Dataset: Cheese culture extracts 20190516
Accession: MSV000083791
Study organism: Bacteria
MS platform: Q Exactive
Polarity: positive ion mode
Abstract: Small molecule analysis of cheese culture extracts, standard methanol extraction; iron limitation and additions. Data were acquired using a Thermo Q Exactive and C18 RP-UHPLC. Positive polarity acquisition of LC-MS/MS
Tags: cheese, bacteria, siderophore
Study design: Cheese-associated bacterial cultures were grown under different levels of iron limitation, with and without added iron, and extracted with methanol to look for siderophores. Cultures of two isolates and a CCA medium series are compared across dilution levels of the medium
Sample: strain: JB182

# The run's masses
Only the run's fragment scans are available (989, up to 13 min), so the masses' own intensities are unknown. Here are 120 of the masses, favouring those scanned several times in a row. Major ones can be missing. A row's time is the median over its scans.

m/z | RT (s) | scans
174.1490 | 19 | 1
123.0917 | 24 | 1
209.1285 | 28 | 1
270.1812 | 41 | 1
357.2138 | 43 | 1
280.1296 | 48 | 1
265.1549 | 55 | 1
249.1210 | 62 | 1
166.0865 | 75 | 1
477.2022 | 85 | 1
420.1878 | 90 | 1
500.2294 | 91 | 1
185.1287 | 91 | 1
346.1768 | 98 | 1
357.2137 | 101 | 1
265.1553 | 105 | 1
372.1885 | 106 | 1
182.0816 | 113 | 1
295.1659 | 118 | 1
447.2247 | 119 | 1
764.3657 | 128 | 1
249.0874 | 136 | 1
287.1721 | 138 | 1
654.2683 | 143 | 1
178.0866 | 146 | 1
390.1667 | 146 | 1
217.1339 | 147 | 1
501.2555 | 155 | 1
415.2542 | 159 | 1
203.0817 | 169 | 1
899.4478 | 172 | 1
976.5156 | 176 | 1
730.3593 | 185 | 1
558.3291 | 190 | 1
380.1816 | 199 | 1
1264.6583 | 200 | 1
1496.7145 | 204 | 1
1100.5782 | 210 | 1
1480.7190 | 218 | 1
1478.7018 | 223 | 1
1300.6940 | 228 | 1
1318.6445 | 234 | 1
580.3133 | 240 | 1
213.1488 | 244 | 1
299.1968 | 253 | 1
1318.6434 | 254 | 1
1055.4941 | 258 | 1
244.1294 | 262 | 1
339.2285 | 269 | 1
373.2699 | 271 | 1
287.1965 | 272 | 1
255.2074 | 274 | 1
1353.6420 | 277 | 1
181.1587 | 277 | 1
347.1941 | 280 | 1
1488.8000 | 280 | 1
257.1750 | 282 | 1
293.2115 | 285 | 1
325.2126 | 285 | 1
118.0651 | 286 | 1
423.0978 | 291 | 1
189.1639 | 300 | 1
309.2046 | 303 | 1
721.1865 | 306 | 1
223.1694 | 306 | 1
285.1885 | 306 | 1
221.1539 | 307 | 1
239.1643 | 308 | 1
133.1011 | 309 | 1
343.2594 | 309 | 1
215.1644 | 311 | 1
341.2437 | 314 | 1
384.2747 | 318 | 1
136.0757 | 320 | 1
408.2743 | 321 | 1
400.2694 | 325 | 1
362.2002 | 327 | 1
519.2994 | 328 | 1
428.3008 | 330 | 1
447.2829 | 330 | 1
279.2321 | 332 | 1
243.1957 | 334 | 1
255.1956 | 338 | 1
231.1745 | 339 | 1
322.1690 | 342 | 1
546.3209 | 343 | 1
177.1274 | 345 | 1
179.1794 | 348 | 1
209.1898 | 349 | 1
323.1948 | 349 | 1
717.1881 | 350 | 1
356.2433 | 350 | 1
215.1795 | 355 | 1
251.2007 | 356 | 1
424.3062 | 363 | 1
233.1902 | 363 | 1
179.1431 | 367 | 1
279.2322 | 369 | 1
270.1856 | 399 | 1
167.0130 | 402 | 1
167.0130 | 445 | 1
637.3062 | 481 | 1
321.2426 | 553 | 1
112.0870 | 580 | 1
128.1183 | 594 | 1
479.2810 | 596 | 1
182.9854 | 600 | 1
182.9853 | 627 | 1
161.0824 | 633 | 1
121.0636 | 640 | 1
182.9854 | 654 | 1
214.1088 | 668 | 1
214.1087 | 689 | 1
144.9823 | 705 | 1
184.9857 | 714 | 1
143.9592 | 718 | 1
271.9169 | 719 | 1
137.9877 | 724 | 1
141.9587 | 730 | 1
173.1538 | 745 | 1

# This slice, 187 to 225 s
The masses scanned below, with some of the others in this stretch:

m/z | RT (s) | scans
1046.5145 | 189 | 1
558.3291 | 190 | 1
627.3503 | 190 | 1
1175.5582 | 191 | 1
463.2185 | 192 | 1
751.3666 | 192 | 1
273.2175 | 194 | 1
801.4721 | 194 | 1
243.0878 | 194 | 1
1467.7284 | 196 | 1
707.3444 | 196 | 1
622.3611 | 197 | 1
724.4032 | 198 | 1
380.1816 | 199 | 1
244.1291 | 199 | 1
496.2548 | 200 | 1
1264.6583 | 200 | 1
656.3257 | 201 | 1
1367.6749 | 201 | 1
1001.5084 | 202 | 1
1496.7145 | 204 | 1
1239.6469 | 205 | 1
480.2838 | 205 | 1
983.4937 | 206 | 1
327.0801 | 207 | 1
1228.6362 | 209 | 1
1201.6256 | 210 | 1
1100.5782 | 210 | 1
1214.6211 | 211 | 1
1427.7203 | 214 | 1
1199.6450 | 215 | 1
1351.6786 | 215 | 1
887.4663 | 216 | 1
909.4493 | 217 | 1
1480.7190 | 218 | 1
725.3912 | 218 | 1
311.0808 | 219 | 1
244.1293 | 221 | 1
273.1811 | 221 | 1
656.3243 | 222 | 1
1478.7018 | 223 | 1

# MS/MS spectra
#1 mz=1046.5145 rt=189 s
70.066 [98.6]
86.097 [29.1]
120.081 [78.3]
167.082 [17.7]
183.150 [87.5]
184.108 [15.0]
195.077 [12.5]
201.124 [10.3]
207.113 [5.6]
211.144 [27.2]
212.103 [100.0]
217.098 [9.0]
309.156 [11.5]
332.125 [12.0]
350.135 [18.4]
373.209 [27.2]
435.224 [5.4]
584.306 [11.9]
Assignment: By mass alone: 167.082 C8H11N2O2+, 120.081 C8H10N+, 86.097 C5H12N+, 70.066 C4H8N+. Commonly read as 120.081 (phenylalanine immonium), 86.097 (leucine or isoleucine immonium), 70.066 (proline immonium), though other structures fit. No confident formula. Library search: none.

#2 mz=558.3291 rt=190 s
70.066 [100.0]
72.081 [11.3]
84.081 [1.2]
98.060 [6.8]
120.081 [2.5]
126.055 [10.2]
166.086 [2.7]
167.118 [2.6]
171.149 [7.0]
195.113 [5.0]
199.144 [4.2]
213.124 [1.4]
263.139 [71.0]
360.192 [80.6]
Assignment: Likely CC(C)C(N)C(=O)NC(C(=O)N1CCCC1C(=O)N1CCCC1C(=O)NC(Cc1ccccc1)C(=O)O)C(C)C or a close isomer (C29H43N5O6, [M+H]+). Likely class: Polypeptides.
Peak assignments: 360.192 = C19H26N3O4+; 263.139 = C14H19N2O3+; 199.144 = C10H19N2O2+; 195.113 = C10H15N2O2+; 171.149 = C9H19N2O+; 126.055 = C6H8NO2+; 98.060 = C5H8NO+; 72.081 = C4H10N+; 70.066 = C4H8N+

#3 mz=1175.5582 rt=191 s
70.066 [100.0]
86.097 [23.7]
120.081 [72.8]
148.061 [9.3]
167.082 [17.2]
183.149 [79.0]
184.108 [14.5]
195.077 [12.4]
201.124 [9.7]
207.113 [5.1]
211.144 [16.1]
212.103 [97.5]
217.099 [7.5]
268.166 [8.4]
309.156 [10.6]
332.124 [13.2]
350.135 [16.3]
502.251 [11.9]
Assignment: By mass alone: 167.082 C8H11N2O2+, 148.061 C5H10NO4+, 120.081 C8H10N+, 86.097 C5H12N+, 70.066 C4H8N+. Commonly read as 120.081 (phenylalanine immonium), 86.097 (leucine or isoleucine immonium), 70.066 (proline immonium), though other structures fit. No confident formula. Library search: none.

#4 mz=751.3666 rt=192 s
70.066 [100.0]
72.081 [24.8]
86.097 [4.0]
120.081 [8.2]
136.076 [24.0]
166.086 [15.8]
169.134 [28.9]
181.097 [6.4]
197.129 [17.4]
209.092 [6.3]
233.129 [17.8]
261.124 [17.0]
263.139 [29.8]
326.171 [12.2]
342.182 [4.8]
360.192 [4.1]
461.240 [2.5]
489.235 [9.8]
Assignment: [M+H]+ of C38H50N6O10; a weak lead is CC(C)C(NC(=O)C1CCCN1C(=O)C(N)Cc1ccc(O)cc1)C(=O)NC(CCC(=O)O)C(=O)N1CCCC1C(=O)NC(Cc1ccccc1)C(=O)O or something close to it. Likely class: Carboxylic acids and derivatives.
Peak assignments: 489.235 = C24H33N4O7+; 360.192 = C19H26N3O4+; 342.182 = C19H24N3O3+; 326.171 = C15H24N3O5+; 263.139 = C14H19N2O3+; 261.124 = C14H17N2O3+; 233.129 = C13H17N2O2+; 209.092 = C10H13N2O3+; 197.129 = C10H17N2O2+; 181.097 = C9H13N2O2+; 169.134 = C9H17N2O+; 166.086 = C9H12NO2+; 136.076 = C8H10NO+; 120.081 = C8H10N+; 72.081 = C4H10N+; 70.066 = C4H8N+

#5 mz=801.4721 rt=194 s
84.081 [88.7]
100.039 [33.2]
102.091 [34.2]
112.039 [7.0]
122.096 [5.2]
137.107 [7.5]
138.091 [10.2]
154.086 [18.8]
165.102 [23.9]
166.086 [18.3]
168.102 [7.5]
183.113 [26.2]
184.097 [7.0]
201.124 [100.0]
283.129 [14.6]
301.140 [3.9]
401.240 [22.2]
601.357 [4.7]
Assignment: Likely formula C36H64N8O12 ([M+H]+, ion C36H65N8O12+).
Peak assignments: 601.357 = C27H49N6O9+; 283.129 = C13H19N2O5+; 201.124 = C9H17N2O3+; 184.097 = C9H14NO3+; 183.113 = C9H15N2O2+; 168.102 = C9H14NO2+; 166.086 = C9H12NO2+; 165.102 = C9H13N2O+; 154.086 = C8H12NO2+; 138.091 = C8H12NO+; 137.107 = C8H13N2+; 122.096 = C8H12N+; 112.039 = C5H6NO2+; 102.091 = C5H12NO+; 100.039 = C4H6NO2+; 84.081 = C5H10N+
Structure candidates for C36H64N8O12 [M+H]+, most likely first: O=C1CCC(=O)N(O)CCCCCNC(=O)CCC(=O)N(O)CCCCCNC(=O)CCC(=O)N(O)CCCCCNC(=O)CCC(=O)N(O)CCCCCN1 (in silico): 16%; other: 84%

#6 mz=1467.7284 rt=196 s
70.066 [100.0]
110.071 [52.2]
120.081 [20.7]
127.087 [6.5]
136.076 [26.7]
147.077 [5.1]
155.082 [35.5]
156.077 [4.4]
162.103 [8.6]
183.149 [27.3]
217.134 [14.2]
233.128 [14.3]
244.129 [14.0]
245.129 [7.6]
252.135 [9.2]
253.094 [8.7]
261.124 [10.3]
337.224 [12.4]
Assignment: By mass alone: 162.103 C9H12N3+, 155.082 C7H11N2O2+, 147.077 C5H11N2O3+, 136.076 C8H10NO+, 127.087 C6H11N2O+, 120.081 C8H10N+, 110.071 C5H8N3+, 70.066 C4H8N+. Commonly read as 136.076 (tyrosine immonium), 120.081 (phenylalanine immonium), 110.071 (histidine immonium), though other structures fit. No confident formula. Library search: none.

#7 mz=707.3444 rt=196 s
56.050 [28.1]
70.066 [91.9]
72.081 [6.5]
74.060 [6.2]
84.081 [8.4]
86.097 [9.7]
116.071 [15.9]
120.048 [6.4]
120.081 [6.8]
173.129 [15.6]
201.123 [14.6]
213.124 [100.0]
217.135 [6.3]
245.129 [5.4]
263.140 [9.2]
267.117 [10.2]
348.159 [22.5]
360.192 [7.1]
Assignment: By mass alone: 173.129 C8H17N2O2+, 120.081 C8H10N+, 116.071 C5H10NO2+, 86.097 C5H12N+, 84.081 C5H10N+, 74.060 C3H8NO+, 72.081 C4H10N+, 70.066 C4H8N+, 56.050 C3H6N+. Commonly read as 70.066 (proline immonium), though other structures fit. No confident formula. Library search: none.

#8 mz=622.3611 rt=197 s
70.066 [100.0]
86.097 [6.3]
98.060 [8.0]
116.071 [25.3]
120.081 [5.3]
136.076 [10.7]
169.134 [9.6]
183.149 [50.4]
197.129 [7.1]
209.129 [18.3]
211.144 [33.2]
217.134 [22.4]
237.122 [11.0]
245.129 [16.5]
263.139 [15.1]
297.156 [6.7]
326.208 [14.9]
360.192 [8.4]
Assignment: By mass alone: 169.134 C9H17N2O+, 136.076 C8H10NO+, 120.081 C8H10N+, 116.071 C5H10NO2+, 98.060 C5H8NO+, 86.097 C5H12N+, 70.066 C4H8N+. Commonly read as 70.066 (proline immonium), though other structures fit. No confident formula. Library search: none.

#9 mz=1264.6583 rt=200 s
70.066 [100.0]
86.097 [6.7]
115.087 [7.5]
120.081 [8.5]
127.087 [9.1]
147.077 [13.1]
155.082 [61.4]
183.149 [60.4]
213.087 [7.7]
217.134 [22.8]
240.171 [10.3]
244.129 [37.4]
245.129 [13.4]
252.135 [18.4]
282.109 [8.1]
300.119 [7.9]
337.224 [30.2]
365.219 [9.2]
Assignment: Tentative composition C60H90N13O17+.
Peak assignments: 337.224 = C17H29N4O3+; 300.119 = C12H18N3O6+; 282.109 = C12H16N3O5+; 252.135 = C12H18N3O3+; 245.129 = C14H17N2O2+; 244.129 = C10H18N3O4+; 240.171 = C12H22N3O2+; 217.134 = C13H17N2O+; 213.087 = C9H13N2O4+; 183.149 = C10H19N2O+; 155.082 = C7H11N2O2+; 147.077 = C5H11N2O3+; 127.087 = C6H11N2O+; 120.081 = C8H10N+; 115.087 = C5H11N2O+; 86.097 = C5H12N+; 70.066 = C4H8N+

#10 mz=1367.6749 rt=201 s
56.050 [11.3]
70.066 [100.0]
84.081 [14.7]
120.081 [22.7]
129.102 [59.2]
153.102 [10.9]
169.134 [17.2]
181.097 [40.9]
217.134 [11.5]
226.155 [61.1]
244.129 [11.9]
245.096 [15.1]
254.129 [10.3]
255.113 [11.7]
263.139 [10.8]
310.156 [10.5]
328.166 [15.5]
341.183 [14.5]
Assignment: By mass alone: 169.134 C9H17N2O+, 153.102 C8H13N2O+, 129.102 C6H13N2O+, 120.081 C8H10N+, 84.081 C5H10N+, 70.066 C4H8N+, 56.050 C3H6N+. Commonly read as 120.081 (phenylalanine immonium), 70.066 (proline immonium), though other structures fit. No confident formula. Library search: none.

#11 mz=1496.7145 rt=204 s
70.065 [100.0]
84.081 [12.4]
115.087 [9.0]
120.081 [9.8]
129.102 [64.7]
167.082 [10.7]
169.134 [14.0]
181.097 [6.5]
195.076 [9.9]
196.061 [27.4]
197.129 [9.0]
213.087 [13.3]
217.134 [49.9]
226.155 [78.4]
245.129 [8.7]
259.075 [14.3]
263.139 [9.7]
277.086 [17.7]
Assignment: By mass alone: 169.134 C9H17N2O+, 167.082 C8H11N2O2+, 129.102 C6H13N2O+, 120.081 C8H10N+, 115.087 C5H11N2O+, 84.081 C5H10N+, 70.065 C4H8N+. Commonly read as 70.065 (proline immonium), though other structures fit. No confident formula. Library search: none.

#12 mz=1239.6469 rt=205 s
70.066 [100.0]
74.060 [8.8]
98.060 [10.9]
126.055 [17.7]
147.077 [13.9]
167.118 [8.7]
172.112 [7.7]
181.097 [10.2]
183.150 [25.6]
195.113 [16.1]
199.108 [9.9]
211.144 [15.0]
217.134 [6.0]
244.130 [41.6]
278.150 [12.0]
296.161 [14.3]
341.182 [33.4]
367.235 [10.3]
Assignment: By mass alone: 172.112 C12H14N+, 167.118 C9H15N2O+, 147.077 C5H11N2O3+, 126.055 C6H8NO2+, 98.060 C5H8NO+, 74.060 C3H8NO+, 70.066 C4H8N+. Commonly read as 70.066 (proline immonium), though other structures fit. No confident formula. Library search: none.

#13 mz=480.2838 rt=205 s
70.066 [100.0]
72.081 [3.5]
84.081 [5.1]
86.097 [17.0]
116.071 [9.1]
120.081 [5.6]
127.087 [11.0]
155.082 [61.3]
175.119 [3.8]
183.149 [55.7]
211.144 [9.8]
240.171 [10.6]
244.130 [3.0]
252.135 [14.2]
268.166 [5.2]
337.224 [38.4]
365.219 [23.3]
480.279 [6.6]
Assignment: [M+H]+ of C23H37N5O6; a weak lead is CCC(C)C(NC(=O)C1CCCN1C(=O)CNC(=O)C1CCCN1)C(=O)N1CCCC1C(=O)O or something close to it. Likely class: Polypeptides.
Peak assignments: 480.279 = C23H38N5O6+ (precursor); 365.219 = C18H29N4O4+; 337.224 = C17H29N4O3+; 268.166 = C13H22N3O3+; 252.135 = C12H18N3O3+; 240.171 = C12H22N3O2+; 211.144 = C11H19N2O2+; 183.149 = C10H19N2O+; 155.082 = C7H11N2O2+; 127.087 = C6H11N2O+; 120.081 = C8H10N+; 116.071 = C5H10NO2+; 86.097 = C5H12N+; 84.081 = C5H10N+; 70.066 = C4H8N+
Structure candidates for C23H37N5O6 [M+H]+, most likely first: CCC(C)C(NC(=O)C1CCCN1C(=O)CNC(=O)C1CCCN1)C(=O)N1CCCC1C(=O)O: 34%; CC(C)CC(NC(=O)C1CCCN1C(=O)CNC(=O)C1CCCN1)C(=O)N1CCCC1C(=O)O (in silico): 3%; other: 63%

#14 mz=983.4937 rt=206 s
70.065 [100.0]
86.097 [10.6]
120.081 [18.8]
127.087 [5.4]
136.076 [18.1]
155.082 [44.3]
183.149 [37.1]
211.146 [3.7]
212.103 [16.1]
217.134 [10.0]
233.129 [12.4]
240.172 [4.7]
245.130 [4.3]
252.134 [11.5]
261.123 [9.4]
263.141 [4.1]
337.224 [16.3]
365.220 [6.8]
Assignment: By mass alone: 155.082 C7H11N2O2+, 136.076 C8H10NO+, 120.081 C8H10N+, 86.097 C5H12N+, 70.065 C4H8N+. Commonly read as 136.076 (tyrosine immonium), 120.081 (phenylalanine immonium), 70.065 (proline immonium), though other structures fit. No confident formula. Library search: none.

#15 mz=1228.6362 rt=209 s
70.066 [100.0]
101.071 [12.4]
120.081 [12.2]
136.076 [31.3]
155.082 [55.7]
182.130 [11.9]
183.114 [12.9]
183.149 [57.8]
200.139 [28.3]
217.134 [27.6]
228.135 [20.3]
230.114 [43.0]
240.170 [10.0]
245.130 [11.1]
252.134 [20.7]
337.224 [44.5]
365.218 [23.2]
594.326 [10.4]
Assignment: By mass alone: 155.082 C7H11N2O2+, 136.076 C8H10NO+, 120.081 C8H10N+, 101.071 C4H9N2O+, 70.066 C4H8N+. Commonly read as 136.076 (tyrosine immonium), 70.066 (proline immonium), though other structures fit. No confident formula. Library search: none.

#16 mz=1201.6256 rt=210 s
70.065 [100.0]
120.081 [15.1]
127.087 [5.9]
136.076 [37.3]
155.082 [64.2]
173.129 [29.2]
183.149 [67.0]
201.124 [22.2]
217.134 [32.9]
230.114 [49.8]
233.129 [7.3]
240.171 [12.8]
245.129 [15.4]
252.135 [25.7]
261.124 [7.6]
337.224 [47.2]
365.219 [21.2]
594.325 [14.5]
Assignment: [M+H]+ of C59H84N12O15; a weak lead is CCC(C)C(NC(=O)C1CCCN1C(=O)CNC(=O)C1CCCN1C(=O)C(Cc1ccccc1)NC(=O)C1CCCN1C(=O)C(N)Cc1ccc(O)cc1)C(=O)N1CCCC1C(=O)NC(CC(N)=O)C(=O)NC(CO)C(=O)NC(CC(C)C)C(=O)O or something close to it.
Peak assignments: 365.219 = C18H29N4O4+; 337.224 = C17H29N4O3+; 261.124 = C14H17N2O3+; 252.135 = C12H18N3O3+; 245.129 = C14H17N2O2+; 240.171 = C12H22N3O2+; 233.129 = C13H17N2O2+; 230.114 = C9H16N3O4+; 217.134 = C13H17N2O+; 201.124 = C9H17N2O3+; 183.149 = C10H19N2O+; 173.129 = C8H17N2O2+; 155.082 = C7H11N2O2+; 136.076 = C8H10NO+; 127.087 = C6H11N2O+; 120.081 = C8H10N+; 70.065 = C4H8N+

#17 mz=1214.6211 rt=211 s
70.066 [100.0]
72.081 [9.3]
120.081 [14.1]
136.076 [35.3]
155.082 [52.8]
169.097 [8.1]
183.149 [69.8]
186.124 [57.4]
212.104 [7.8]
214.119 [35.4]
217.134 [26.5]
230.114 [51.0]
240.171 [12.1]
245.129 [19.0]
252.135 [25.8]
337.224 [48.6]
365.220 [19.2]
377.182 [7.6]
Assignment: By mass alone: 169.097 C8H13N2O2+, 155.082 C7H11N2O2+, 136.076 C8H10NO+, 120.081 C8H10N+, 72.081 C4H10N+, 70.066 C4H8N+. Commonly read as 136.076 (tyrosine immonium), 70.066 (proline immonium), though other structures fit. No confident formula. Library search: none.

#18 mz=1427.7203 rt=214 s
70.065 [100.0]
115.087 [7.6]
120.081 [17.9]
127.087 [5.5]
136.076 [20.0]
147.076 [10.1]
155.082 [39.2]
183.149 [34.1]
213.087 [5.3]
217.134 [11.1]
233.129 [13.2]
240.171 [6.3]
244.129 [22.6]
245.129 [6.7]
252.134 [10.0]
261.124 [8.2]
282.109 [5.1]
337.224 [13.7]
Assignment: By mass alone: 155.082 C7H11N2O2+, 147.076 C5H11N2O3+, 136.076 C8H10NO+, 127.087 C6H11N2O+, 120.081 C8H10N+, 115.087 C5H11N2O+, 70.065 C4H8N+. Commonly read as 136.076 (tyrosine immonium), 120.081 (phenylalanine immonium), 70.065 (proline immonium), though other structures fit. No confident formula. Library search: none.

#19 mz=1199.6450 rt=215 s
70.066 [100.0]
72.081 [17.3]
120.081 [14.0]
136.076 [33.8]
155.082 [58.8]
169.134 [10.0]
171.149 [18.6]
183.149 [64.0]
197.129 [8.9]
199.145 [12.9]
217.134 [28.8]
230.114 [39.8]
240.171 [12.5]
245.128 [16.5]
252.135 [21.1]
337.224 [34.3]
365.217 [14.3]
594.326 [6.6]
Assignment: By mass alone: 171.149 C9H19N2O+, 169.134 C9H17N2O+, 155.082 C7H11N2O2+, 136.076 C8H10NO+, 120.081 C8H10N+, 72.081 C4H10N+, 70.066 C4H8N+. Commonly read as 136.076 (tyrosine immonium), 70.066 (proline immonium), though other structures fit. No confident formula. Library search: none.

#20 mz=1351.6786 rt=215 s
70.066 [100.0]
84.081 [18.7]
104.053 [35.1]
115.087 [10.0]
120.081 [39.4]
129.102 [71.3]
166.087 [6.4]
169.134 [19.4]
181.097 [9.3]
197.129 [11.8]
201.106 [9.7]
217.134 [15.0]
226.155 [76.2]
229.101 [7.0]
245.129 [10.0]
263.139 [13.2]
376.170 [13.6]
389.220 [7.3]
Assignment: By mass alone: 169.134 C9H17N2O+, 166.087 C9H12NO2+, 129.102 C6H13N2O+, 120.081 C8H10N+, 115.087 C5H11N2O+, 84.081 C5H10N+, 70.066 C4H8N+. Commonly read as 120.081 (phenylalanine immonium), 84.081 (lysine or pipecolate immonium), 70.066 (proline immonium), though other structures fit. No confident formula. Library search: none.

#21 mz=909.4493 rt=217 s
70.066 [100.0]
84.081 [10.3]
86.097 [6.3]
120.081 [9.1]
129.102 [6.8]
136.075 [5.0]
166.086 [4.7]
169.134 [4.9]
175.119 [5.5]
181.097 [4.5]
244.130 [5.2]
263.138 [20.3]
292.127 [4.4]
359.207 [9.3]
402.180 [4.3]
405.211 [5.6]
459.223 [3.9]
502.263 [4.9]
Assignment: Likely formula C46H62N8O10 ([M+Na]+, ion C46H62N8NaO10+). Likely class: Carboxylic acids and derivatives. Another ion of the same compound would help confirm this.
Peak assignments: 402.180 = C22H25N3NaO3+; 292.127 = C12H19N3NaO4+; 244.130 = C10H18N3O4+; 181.097 = C9H13N2O2+; 175.119 = C6H15N4O2+; 169.134 = C9H17N2O+; 166.086 = C9H12NO2+; 136.075 = C8H10NO+; 129.102 = C6H13N2O+; 120.081 = C8H10N+; 86.097 = C5H12N+; 84.081 = C5H10N+; 70.066 = C4H8N+

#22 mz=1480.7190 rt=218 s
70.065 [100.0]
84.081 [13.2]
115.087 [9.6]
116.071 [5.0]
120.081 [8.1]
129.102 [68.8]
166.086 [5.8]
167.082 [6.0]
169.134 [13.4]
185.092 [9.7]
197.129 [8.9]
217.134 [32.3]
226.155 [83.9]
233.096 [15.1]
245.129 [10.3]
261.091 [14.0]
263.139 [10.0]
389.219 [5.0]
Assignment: By mass alone: 169.134 C9H17N2O+, 167.082 C8H11N2O2+, 129.102 C6H13N2O+, 120.081 C8H10N+, 116.071 C5H10NO2+, 115.087 C5H11N2O+, 84.081 C5H10N+, 70.065 C4H8N+. Commonly read as 70.065 (proline immonium), though other structures fit. No confident formula. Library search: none.

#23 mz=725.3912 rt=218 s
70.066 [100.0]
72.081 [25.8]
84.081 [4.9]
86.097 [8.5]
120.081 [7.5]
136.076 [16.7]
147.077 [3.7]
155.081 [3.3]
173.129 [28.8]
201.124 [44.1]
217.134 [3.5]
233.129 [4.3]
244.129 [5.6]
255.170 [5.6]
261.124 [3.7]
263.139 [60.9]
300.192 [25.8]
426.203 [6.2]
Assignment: By mass alone: 173.129 C8H17N2O2+, 136.076 C8H10NO+, 120.081 C8H10N+, 86.097 C5H12N+, 72.081 C4H10N+, 70.066 C4H8N+. Commonly read as 136.076 (tyrosine immonium), 70.066 (proline immonium), though other structures fit. No confident formula. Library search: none.

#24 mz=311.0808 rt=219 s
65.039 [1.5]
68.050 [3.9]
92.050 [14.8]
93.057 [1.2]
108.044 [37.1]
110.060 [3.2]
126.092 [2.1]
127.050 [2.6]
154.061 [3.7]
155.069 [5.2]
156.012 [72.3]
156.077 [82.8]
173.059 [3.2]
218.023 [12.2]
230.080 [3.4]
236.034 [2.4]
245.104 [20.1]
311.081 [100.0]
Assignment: C12H14N4O4S, seen as [M+H]+. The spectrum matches Sulfadimethoxine, COc1cc(NS(=O)(=O)c2ccc(N)cc2)nc(OC)n1 (MSI level 2). The isomer Sulfadoxine (COc1ncnc(NS(=O)(=O)c2ccc(N)cc2)c1OC) fits about as well. Class: Benzene and substituted derivatives.
Peak assignments: 311.081 = C12H15N4O4S+ (precursor); 245.104 = C12H13N4O2+; 218.023 = C6H8N3O4S+; 156.077 = C6H10N3O2+; 156.012 = C6H6NO2S+; 154.061 = C6H8N3O2+; 127.050 = C5H7N2O2+; 110.060 = C6H8NO+; 108.044 = C6H6NO+; 92.050 = C6H6N+; 65.039 = C5H5+

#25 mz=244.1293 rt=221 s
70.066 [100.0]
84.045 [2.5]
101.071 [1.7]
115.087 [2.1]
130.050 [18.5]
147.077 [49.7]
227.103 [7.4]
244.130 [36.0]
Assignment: Ion formula C10H18N3O4+; adduct and structure open. Likely class: Carboxylic acids and derivatives.
Peak assignments: 244.130 = C10H18N3O4+ (precursor); 227.103 = C10H15N2O4+; 147.077 = C5H11N2O3+; 130.050 = C5H8NO3+; 70.066 = C4H8N+

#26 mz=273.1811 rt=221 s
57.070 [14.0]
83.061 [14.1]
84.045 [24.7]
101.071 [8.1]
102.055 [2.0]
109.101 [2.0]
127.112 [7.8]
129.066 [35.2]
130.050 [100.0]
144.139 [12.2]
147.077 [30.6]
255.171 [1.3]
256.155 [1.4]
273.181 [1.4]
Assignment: Level 2: C13H24N2O4 | [M+H]+ | C(=O)(O)C(CCC(N)=O)NC(=O)CCCCCCC.
Peak assignments: 273.181 = C13H25N2O4+ (precursor); 256.155 = C13H22NO4+; 255.171 = C13H23N2O3+; 147.077 = C5H11N2O3+ from *NC(CCC(N)=O)C(=O)O; 144.139 = C8H18NO+ from *NC(=O)CCCCCCC; 130.050 = C5H8NO3+ from *C(CCC(N)=O)C(=O)O; 129.066 = C5H9N2O2+; 127.112 = C8H15O+ from *C(=O)CCCCCCC; 109.101 = C8H13+; 102.055 = C4H8NO2+; 101.071 = C4H9N2O+; 84.045 = C4H6NO+; 83.061 = C4H7N2+; 57.070 = C4H9+ from *CCCC

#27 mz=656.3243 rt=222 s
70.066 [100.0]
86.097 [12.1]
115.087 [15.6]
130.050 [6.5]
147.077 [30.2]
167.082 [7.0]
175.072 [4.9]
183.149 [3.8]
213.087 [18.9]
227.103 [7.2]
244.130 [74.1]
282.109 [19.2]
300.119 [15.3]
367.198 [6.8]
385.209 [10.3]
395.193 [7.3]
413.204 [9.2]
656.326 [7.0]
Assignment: Likely formula C28H45N7O11 ([M+H]+, ion C28H46N7O11+). Likely class: Polypeptides.
Peak assignments: 656.326 = C28H46N7O11+ (precursor); 395.193 = C18H27N4O6+; 385.209 = C17H29N4O6+; 367.198 = C17H27N4O5+; 300.119 = C12H18N3O6+; 282.109 = C12H16N3O5+; 244.130 = C10H18N3O4+; 227.103 = C10H15N2O4+; 213.087 = C9H13N2O4+; 175.072 = C6H11N2O4+; 167.082 = C8H11N2O2+; 147.077 = C5H11N2O3+; 130.050 = C5H8NO3+; 115.087 = C5H11N2O+; 86.097 = C5H12N+; 70.066 = C4H8N+

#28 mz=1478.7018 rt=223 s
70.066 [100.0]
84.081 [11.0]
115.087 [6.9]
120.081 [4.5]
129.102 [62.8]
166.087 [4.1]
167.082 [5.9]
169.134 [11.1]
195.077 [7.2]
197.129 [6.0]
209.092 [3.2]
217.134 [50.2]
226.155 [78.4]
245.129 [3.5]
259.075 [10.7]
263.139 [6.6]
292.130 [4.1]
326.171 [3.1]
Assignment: By mass alone: 169.134 C9H17N2O+, 167.082 C8H11N2O2+, 129.102 C6H13N2O+, 115.087 C5H11N2O+, 84.081 C5H10N+, 70.066 C4H8N+. Commonly read as 70.066 (proline immonium), though other structures fit. No confident formula. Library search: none.

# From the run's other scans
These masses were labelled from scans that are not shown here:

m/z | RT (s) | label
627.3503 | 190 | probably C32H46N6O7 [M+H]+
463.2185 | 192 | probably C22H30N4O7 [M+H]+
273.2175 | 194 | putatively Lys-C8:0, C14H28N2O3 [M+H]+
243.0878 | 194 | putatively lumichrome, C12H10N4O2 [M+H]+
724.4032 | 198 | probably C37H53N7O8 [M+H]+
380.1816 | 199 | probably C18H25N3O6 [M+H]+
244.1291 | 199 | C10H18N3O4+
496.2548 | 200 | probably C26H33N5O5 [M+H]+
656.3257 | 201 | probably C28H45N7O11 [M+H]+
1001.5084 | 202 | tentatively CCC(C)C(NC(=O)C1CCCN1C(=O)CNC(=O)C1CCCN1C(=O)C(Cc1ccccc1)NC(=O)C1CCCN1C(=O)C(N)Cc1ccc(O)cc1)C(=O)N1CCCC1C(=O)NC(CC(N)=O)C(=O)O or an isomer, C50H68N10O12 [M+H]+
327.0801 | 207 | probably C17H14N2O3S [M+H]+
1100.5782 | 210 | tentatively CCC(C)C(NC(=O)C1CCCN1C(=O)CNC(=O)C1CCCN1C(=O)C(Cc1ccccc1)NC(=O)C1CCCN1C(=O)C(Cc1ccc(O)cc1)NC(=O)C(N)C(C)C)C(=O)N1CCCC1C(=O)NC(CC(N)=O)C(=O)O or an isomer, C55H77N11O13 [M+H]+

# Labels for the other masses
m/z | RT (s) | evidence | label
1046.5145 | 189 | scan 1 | no label
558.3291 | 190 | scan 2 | likely CC(C)C(N)C(=O)NC(C(=O)N1CCCC1C(=O)N1CCCC1C(=O)NC(Cc1ccccc1)C(=O)O)C(C)C or an isomer, C29H43N5O6 [M+H]+
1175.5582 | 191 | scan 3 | no label
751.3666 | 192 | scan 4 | tentatively CC(C)C(NC(=O)C1CCCN1C(=O)C(N)Cc1ccc(O)cc1)C(=O)NC(CCC(=O)O)C(=O)N1CCCC1C(=O)NC(Cc1ccccc1)C(=O)O or an isomer, C38H50N6O10 [M+H]+
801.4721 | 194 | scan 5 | probably C36H64N8O12 [M+H]+
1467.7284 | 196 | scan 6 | no label
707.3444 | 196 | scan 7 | no label
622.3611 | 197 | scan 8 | no label
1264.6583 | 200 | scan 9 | tentatively C60H90N13O17+
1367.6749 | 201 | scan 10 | no label
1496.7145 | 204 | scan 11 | no label
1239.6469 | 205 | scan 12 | no label
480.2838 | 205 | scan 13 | tentatively CCC(C)C(NC(=O)C1CCCN1C(=O)CNC(=O)C1CCCN1)C(=O)N1CCCC1C(=O)O or an isomer, C23H37N5O6 [M+H]+
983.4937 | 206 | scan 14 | no label
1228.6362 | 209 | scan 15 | no label
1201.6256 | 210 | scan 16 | tentatively CCC(C)C(NC(=O)C1CCCN1C(=O)CNC(=O)C1CCCN1C(=O)C(Cc1ccccc1)NC(=O)C1CCCN1C(=O)C(N)Cc1ccc(O)cc1)C(=O)N1CCCC1C(=O)NC(CC(N)=O)C(=O)NC(CO)C(=O)NC(CC(C)C)C(=O)O or an isomer, C59H84N12O15 [M+H]+
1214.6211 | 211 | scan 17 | no label
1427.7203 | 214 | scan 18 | no label
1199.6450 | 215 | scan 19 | no label
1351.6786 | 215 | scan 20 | no label
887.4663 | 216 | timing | probably [M+H]+ of the molecule that gives 909.4493 (C46H62N8O10)
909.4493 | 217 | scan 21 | probably C46H62N8O10 [M+Na]+
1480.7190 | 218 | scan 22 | no label
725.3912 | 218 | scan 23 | no label
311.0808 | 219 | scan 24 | putatively Sulfadimethoxine or an isomer, C12H14N4O4S [M+H]+, often an added standard
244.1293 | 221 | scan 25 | C10H18N3O4+
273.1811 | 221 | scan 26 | putatively CCCCCCCC(=O)NC(CCC(N)=O)C(=O)O, C13H24N2O4 [M+H]+
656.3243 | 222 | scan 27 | probably C28H45N7O11 [M+H]+
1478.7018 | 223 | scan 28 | no label

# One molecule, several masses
- At 217 s, 2 masses probably come from one molecule, C46H62N8O10: 909.4493 [M+Na]+ and 887.4663 [M+H]+.